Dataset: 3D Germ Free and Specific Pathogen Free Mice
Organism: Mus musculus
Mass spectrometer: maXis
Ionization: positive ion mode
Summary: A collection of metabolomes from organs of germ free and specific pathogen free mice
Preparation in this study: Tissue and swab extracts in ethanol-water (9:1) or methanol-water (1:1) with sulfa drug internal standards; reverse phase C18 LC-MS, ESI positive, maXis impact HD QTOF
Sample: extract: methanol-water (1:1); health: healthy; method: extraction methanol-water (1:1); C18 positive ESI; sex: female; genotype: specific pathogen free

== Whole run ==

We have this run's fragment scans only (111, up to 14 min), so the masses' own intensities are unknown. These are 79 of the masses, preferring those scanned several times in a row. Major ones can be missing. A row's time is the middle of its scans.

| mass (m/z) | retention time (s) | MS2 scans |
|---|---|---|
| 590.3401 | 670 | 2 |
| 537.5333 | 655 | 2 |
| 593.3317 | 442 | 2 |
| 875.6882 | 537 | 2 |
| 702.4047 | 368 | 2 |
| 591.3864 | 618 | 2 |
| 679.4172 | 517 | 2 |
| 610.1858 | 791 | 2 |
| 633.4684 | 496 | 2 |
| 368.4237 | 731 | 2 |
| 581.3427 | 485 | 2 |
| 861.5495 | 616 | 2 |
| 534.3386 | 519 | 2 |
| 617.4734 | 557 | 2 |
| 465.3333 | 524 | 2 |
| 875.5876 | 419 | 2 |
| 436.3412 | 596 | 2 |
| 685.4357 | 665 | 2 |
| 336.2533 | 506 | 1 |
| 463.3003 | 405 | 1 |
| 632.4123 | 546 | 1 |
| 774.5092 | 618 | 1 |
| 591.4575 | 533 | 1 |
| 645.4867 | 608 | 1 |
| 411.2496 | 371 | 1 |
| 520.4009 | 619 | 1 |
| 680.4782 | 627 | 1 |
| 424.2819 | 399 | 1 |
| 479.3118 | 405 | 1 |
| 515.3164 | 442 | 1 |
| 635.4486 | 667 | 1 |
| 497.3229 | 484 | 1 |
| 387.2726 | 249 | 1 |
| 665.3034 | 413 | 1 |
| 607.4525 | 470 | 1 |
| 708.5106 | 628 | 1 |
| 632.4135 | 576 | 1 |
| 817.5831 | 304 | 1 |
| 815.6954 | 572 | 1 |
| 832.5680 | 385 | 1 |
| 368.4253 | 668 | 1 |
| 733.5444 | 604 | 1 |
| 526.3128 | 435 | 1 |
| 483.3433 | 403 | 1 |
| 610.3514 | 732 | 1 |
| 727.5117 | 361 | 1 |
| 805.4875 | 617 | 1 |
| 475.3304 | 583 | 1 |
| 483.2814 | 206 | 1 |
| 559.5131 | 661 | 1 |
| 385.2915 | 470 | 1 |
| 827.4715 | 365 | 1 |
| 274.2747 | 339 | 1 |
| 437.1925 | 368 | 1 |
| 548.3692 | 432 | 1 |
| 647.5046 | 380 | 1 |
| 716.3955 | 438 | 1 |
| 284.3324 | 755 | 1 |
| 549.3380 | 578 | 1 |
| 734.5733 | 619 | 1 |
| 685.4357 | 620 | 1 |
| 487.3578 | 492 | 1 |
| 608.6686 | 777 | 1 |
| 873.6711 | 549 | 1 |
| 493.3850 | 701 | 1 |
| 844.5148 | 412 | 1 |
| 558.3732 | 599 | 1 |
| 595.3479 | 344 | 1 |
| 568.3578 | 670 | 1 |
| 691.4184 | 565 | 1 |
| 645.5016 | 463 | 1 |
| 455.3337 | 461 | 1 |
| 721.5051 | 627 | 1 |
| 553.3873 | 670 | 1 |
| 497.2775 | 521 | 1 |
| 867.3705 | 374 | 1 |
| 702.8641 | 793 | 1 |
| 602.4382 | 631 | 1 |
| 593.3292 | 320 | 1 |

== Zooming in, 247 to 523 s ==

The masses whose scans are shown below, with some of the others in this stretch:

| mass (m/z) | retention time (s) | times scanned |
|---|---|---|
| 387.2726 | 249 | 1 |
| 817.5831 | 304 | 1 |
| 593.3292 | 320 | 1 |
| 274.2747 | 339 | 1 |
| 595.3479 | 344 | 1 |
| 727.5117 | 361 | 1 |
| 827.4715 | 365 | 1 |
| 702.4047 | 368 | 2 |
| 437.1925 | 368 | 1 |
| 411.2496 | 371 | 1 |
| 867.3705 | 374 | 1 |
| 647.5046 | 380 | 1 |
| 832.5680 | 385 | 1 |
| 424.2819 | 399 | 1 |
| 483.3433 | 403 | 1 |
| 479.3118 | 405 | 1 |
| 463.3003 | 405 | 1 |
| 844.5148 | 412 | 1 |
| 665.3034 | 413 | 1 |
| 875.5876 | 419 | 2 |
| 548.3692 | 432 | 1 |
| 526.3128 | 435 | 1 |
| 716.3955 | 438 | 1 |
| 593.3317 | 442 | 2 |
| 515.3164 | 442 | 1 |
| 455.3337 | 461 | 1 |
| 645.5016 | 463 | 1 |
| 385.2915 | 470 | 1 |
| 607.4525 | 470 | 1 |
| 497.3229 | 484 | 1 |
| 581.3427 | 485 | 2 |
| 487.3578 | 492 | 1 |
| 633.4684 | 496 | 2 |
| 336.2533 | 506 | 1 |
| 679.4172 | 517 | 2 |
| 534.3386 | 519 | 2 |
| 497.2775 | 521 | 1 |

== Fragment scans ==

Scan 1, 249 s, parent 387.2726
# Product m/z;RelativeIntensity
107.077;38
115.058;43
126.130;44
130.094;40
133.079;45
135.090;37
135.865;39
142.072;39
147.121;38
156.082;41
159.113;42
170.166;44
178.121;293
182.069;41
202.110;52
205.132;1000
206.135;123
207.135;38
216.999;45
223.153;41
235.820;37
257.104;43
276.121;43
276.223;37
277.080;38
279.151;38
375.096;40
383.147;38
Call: The ion is C20H36N4NaO2+. This scan alone may not settle the call. (p = 0.95).
Assigned peaks: m/z 156.082 C11H10N+; m/z 159.113 C7H15N2O2+; m/z 170.166 C9H20N3+; m/z 178.121 C9H17NNaO+; m/z 205.132 C10H18N2NaO+; m/z 223.153 C9H20N4NaO+

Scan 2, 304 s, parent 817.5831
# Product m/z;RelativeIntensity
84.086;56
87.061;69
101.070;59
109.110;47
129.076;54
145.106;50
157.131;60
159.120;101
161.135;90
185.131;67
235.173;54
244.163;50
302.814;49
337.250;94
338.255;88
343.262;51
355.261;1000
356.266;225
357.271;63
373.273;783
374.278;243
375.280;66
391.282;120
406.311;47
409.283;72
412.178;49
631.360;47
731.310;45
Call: The ion is C48H81O10+. This scan alone may not settle the call.

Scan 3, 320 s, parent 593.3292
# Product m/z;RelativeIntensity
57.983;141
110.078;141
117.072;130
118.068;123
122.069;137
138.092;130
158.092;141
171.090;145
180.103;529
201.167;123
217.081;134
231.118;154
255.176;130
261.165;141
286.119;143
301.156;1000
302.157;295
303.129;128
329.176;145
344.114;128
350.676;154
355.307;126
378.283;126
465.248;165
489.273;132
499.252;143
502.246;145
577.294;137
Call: Tentative composition C33H45N4O6+. This scan alone may not settle the call. (p = 0.69).
Assigned peaks: m/z 138.092 C8H12NO+; m/z 158.092 C6H12N3O2+; m/z 180.103 C10H14NO2+; m/z 217.081 C8H13N2O5+; m/z 261.165 C20H21+; m/z 286.119 C15H16N3O3+; m/z 301.156 C17H21N2O3+; m/z 303.129 C11H19N4O6+; m/z 344.114 C18H18NO6+; m/z 465.248 C26H33N4O4+; m/z 499.252 C26H35N4O6+ (C7H10 lost); m/z 502.246 C30H34N2O5+•
Ranked candidates for C33H44N4O6 [M+H]+: Urobilinogen, CCC1=C(C)C(Cc2[nH]c(Cc3[nH]c(CC4NC(=O)C(C)=C4CC)c(C)c3CCC(=O)O)c(CCC(=O)O)c2C)NC1=O, p=20%; CCC1=C(C)C(Cc2[nH]c(Cc3[nH]c(C=C4NC(O)C(C)C4CC)c(C)c3CCC(=O)O)c(CCC(=O)O)c2C)=NC1=O, p=4%; CCC1=C(C)C(Cc2[nH]c(Cc3[nH]c(C=C4NC(=O)C(C)C4CC)c(C)c3CCC(O)O)c(CCC(=O)O)c2C)=NC1=O, p=3%; other, p=73%

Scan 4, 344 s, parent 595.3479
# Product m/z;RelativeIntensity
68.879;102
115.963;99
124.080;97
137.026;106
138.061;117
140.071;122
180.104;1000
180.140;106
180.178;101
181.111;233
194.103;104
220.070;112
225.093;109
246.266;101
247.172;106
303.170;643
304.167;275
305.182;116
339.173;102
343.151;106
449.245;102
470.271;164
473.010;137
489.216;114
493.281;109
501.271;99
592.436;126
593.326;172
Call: Tentative composition C33H47N4O6+.

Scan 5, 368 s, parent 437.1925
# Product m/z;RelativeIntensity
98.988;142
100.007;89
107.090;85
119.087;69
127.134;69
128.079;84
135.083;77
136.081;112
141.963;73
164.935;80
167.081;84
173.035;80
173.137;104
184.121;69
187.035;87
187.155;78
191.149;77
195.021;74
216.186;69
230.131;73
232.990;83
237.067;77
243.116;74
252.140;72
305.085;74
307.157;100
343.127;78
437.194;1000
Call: Tentative composition C24H30NaO6+. This scan alone may not settle the call.

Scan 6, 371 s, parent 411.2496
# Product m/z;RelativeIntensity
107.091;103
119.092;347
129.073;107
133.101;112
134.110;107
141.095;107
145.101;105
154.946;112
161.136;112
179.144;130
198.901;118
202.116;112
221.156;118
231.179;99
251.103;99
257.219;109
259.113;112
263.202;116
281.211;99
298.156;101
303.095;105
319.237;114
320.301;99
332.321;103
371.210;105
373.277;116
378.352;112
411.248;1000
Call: Small ions: 145.101 C11H13+, 133.101 C10H13+. No formula scored well. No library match.

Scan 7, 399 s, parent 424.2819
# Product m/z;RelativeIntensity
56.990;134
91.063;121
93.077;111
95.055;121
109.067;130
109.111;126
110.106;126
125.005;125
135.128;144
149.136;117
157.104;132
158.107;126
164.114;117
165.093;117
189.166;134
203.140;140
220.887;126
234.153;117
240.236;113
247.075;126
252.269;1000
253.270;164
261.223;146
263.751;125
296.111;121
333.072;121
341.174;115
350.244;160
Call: Tentative composition C20H43NO6P+. This scan alone may not settle the call. Much of the strong signal is not assigned to this ion.

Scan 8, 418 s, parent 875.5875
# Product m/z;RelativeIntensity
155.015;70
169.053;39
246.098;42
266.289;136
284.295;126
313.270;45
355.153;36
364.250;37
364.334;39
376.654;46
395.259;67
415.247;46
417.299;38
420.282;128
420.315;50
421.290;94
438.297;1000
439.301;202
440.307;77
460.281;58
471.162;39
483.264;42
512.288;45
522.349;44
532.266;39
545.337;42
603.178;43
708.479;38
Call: Tentative composition C42H89N2O12P2+. Another ion of the same compound would help confirm this. (p = 0.81).
Assigned peaks: m/z 246.098 C10H16NO6+; m/z 284.295 C18H38NO+; m/z 438.297 C21H45NO6P+; m/z 460.281 C23H43NO6P+; m/z 483.264 C22H45O7P2+; m/z 512.288 C23H48NO7P2+; m/z 522.349 C26H54NO5P2+; m/z 545.337 C25H55O8P2+

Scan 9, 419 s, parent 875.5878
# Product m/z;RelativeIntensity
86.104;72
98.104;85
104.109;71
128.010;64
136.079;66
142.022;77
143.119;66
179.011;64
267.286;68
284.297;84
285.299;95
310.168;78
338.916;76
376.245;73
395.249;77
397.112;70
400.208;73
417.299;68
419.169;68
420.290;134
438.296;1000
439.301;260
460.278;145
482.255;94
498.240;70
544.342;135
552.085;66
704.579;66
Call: Tentative composition C42H89N2O12P2+. Another ion of the same compound would help confirm this. (p = 0.55).
Assigned peaks: m/z 128.010 CH7NO4P+; m/z 179.011 C5H8O5P+; m/z 438.296 C21H45NO6P+

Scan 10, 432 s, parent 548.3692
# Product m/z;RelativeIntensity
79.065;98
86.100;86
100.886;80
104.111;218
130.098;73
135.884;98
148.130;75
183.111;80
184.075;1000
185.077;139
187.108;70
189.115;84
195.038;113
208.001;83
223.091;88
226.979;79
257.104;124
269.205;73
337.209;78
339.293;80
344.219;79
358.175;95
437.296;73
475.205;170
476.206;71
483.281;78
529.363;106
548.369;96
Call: Tentatively the lipid LPC 20:2 or its isomer PC O-20:2 (C28H54NO7P, [M+H]+). (p = 0.65).
Assigned peaks: m/z 184.075 C12H10NO+; m/z 208.001 C5H7NO6P+; m/z 344.219 C14H35NO6P+; m/z 548.369 precursor

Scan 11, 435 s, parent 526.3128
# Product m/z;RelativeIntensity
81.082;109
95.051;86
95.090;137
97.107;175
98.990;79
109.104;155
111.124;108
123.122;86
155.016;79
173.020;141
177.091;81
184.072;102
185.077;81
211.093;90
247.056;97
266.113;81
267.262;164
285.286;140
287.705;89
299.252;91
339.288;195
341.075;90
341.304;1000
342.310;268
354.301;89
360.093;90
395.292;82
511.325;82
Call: Tentative composition C24H49NO9P+.

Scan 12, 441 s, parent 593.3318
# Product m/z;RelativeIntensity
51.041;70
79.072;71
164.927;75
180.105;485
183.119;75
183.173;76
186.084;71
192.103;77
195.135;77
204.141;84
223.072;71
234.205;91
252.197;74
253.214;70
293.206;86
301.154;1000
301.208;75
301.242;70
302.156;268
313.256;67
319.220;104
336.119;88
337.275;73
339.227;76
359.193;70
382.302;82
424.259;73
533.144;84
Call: Tentative composition C33H45N4O6+. This scan alone may not settle the call. (p = 0.83).
Assigned peaks: m/z 195.135 C7H19N2O4+; m/z 223.072 C10H11N2O4+; m/z 252.197 C15H26NO2+; m/z 293.206 C13H29N2O5+; m/z 301.154 C17H21N2O3+; m/z 336.119 C15H18N3O6+; m/z 337.275 C21H37O3+; m/z 339.227 C18H31N2O4+; m/z 359.193 C15H27N4O6+; m/z 424.259 C25H34N3O3+
Ranked candidates for C33H44N4O6 [M+H]+: Urobilinogen, CCC1=C(C)C(Cc2[nH]c(Cc3[nH]c(CC4NC(=O)C(C)=C4CC)c(C)c3CCC(=O)O)c(CCC(=O)O)c2C)NC1=O, p=24%; CCC1=C(C)C(Cc2[nH]c(Cc3[nH]c(C=C4NC(=O)C(C)C4CC)c(C)c3CCC(O)O)c(CCC(=O)O)c2C)=NC1=O, p=3%; CCC1=C(C)C(Cc2[nH]c(Cc3[nH]c(C=C4NC(O)C(C)C4CC)c(C)c3CCC(=O)O)c(CCC(=O)O)c2C)=NC1=O, p=3%; other, p=70%

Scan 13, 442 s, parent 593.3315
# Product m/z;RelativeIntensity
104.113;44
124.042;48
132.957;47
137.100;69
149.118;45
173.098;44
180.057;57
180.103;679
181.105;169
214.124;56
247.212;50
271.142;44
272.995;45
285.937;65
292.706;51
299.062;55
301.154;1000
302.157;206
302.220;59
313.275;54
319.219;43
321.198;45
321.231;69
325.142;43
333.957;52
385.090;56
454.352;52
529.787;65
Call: Tentative composition C33H45N4O6+. (p = 0.86). Likely class: Tetrapyrroles and derivatives.
Assigned peaks: m/z 149.118 C7H17O3+; m/z 180.103 C10H14NO2+; m/z 214.124 C14H16NO+; m/z 247.212 C11H27N4O2+; m/z 301.154 C17H21N2O3+; m/z 313.275 C19H37O3+; m/z 319.219 C22H27N2+; m/z 321.231 C22H29N2+
Ranked candidates for C33H44N4O6 [M+H]+: Urobilinogen, CCC1=C(C)C(Cc2[nH]c(Cc3[nH]c(CC4NC(=O)C(C)=C4CC)c(C)c3CCC(=O)O)c(CCC(=O)O)c2C)NC1=O, p=10%; CCC1=C(C)C(Cc2[nH]c(Cc3[nH]c(C=C4NC(O)C(C)C4CC)c(C)c3CCC(=O)O)c(CCC(=O)O)c2C)=NC1=O, p=5%; C=CC1=C(C)C(Cc2[nH]c(Cc3[nH]c(C=C4NC(=O)C(C)C4CC)c(C)c3CCC(O)O)c(CCC(=O)O)c2C)NC1=O, p=4%; CCC1=C(C)C(Cc2[nH]c(Cc3[nH]c(C=C4NC(=O)C(C)C4CC)c(C)c3CCC(O)O)c(CCC(=O)O)c2C)=NC1=O, p=3%; other, p=78%

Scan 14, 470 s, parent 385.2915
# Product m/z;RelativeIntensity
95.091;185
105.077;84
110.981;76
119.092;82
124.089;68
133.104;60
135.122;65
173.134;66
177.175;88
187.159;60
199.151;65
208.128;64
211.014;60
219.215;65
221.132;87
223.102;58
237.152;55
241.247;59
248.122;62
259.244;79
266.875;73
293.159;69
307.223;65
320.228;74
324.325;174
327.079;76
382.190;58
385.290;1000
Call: No formula scored well. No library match.

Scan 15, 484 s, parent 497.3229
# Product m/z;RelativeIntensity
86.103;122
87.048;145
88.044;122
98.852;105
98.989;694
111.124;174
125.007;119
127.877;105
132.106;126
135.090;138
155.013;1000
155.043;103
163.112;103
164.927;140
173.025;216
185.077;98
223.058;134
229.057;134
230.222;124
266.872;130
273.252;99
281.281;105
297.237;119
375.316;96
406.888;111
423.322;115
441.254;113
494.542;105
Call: Precursor loses C2H2O3 to 423.322. Small ions: 163.112 C11H15O+. No formula scored well. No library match.

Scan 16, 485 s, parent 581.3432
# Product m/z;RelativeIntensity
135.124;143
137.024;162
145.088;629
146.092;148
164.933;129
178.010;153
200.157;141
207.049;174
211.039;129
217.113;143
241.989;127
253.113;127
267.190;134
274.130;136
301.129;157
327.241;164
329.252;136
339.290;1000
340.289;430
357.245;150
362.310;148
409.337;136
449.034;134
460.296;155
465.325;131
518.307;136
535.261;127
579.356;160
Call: Tentative composition C28H54O10P+. This scan alone may not settle the call.

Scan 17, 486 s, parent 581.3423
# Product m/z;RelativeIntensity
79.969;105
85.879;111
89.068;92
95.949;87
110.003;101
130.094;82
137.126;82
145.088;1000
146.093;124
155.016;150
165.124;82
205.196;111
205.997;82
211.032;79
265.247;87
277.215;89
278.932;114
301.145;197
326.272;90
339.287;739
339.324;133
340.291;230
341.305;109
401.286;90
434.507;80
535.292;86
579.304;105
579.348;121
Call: Tentative composition C28H54O10P+. This scan alone may not settle the call. Much of the strong signal is not assigned to this ion.

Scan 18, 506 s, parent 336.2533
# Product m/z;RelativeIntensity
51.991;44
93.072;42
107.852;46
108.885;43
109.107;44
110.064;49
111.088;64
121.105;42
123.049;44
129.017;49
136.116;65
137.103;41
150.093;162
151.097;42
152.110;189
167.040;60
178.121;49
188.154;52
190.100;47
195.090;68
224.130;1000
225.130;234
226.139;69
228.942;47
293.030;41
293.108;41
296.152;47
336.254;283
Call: The ion is C20H34NO3+. Much of the strong signal is not assigned to this ion.

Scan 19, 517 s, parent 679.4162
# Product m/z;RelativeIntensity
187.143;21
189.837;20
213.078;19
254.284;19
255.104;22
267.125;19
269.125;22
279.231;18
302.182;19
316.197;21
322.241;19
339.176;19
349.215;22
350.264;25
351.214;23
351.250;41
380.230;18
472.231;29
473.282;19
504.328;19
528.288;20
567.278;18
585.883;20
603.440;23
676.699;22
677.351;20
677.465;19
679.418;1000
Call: The ion is C39H60NaO8+. Another ion of the same compound would help confirm this.

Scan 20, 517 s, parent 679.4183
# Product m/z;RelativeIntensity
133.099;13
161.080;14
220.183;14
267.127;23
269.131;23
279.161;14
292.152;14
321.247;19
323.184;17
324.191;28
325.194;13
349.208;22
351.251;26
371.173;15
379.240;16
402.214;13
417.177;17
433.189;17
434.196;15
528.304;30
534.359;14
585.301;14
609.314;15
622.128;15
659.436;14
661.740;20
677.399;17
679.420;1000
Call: Tentative composition C39H60NaO8+. Another ion of the same compound would help confirm this.

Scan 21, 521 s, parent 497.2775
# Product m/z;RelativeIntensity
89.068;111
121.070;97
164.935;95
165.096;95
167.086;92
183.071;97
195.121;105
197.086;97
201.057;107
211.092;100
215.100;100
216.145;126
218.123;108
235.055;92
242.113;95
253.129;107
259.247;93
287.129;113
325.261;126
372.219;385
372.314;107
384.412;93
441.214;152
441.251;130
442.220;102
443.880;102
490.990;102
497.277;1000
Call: Tentative composition C28H43NaO4P+. Another ion of the same compound would help confirm this.

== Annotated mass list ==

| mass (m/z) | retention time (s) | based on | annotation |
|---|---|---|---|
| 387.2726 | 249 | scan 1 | probably C20H36N4NaO2+ |
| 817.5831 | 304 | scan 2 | probably C48H81O10+ |
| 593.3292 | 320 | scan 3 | tentatively C33H45N4O6+ |
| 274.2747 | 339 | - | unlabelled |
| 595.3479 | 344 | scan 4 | tentatively C33H47N4O6+ |
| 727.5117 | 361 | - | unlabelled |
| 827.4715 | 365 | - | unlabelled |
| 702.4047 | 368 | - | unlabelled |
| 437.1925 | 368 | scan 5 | tentatively C24H30NaO6+ |
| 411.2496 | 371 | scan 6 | unlabelled |
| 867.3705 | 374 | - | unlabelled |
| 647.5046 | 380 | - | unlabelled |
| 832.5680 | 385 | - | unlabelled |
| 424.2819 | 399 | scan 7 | tentatively C20H43NO6P+ (the spectrum may be mixed) |
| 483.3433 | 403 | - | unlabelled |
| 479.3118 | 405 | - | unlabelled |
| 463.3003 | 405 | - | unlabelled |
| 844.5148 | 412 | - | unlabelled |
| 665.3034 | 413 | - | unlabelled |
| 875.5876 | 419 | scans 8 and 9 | tentatively C42H89N2O12P2+ |
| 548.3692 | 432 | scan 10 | tentatively LPC 20:2 or its isomer PC O-20:2, C28H54NO7P [M+H]+ |
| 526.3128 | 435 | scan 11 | tentatively C24H49NO9P+ |
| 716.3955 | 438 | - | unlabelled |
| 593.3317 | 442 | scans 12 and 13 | tentatively C33H45N4O6+ |
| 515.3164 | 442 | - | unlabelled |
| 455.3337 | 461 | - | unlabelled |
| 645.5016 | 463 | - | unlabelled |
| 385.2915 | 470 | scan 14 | unlabelled |
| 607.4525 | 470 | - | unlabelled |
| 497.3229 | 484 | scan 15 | unlabelled |
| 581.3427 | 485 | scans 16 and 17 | tentatively C28H54O10P+ |
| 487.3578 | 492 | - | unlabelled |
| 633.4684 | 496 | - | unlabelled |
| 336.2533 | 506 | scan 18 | probably C20H34NO3+ (the spectrum may be mixed) |
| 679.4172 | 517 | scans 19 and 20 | probably C39H60NaO8+ |
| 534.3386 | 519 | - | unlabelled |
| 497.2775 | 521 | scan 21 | tentatively C28H43NaO4P+ |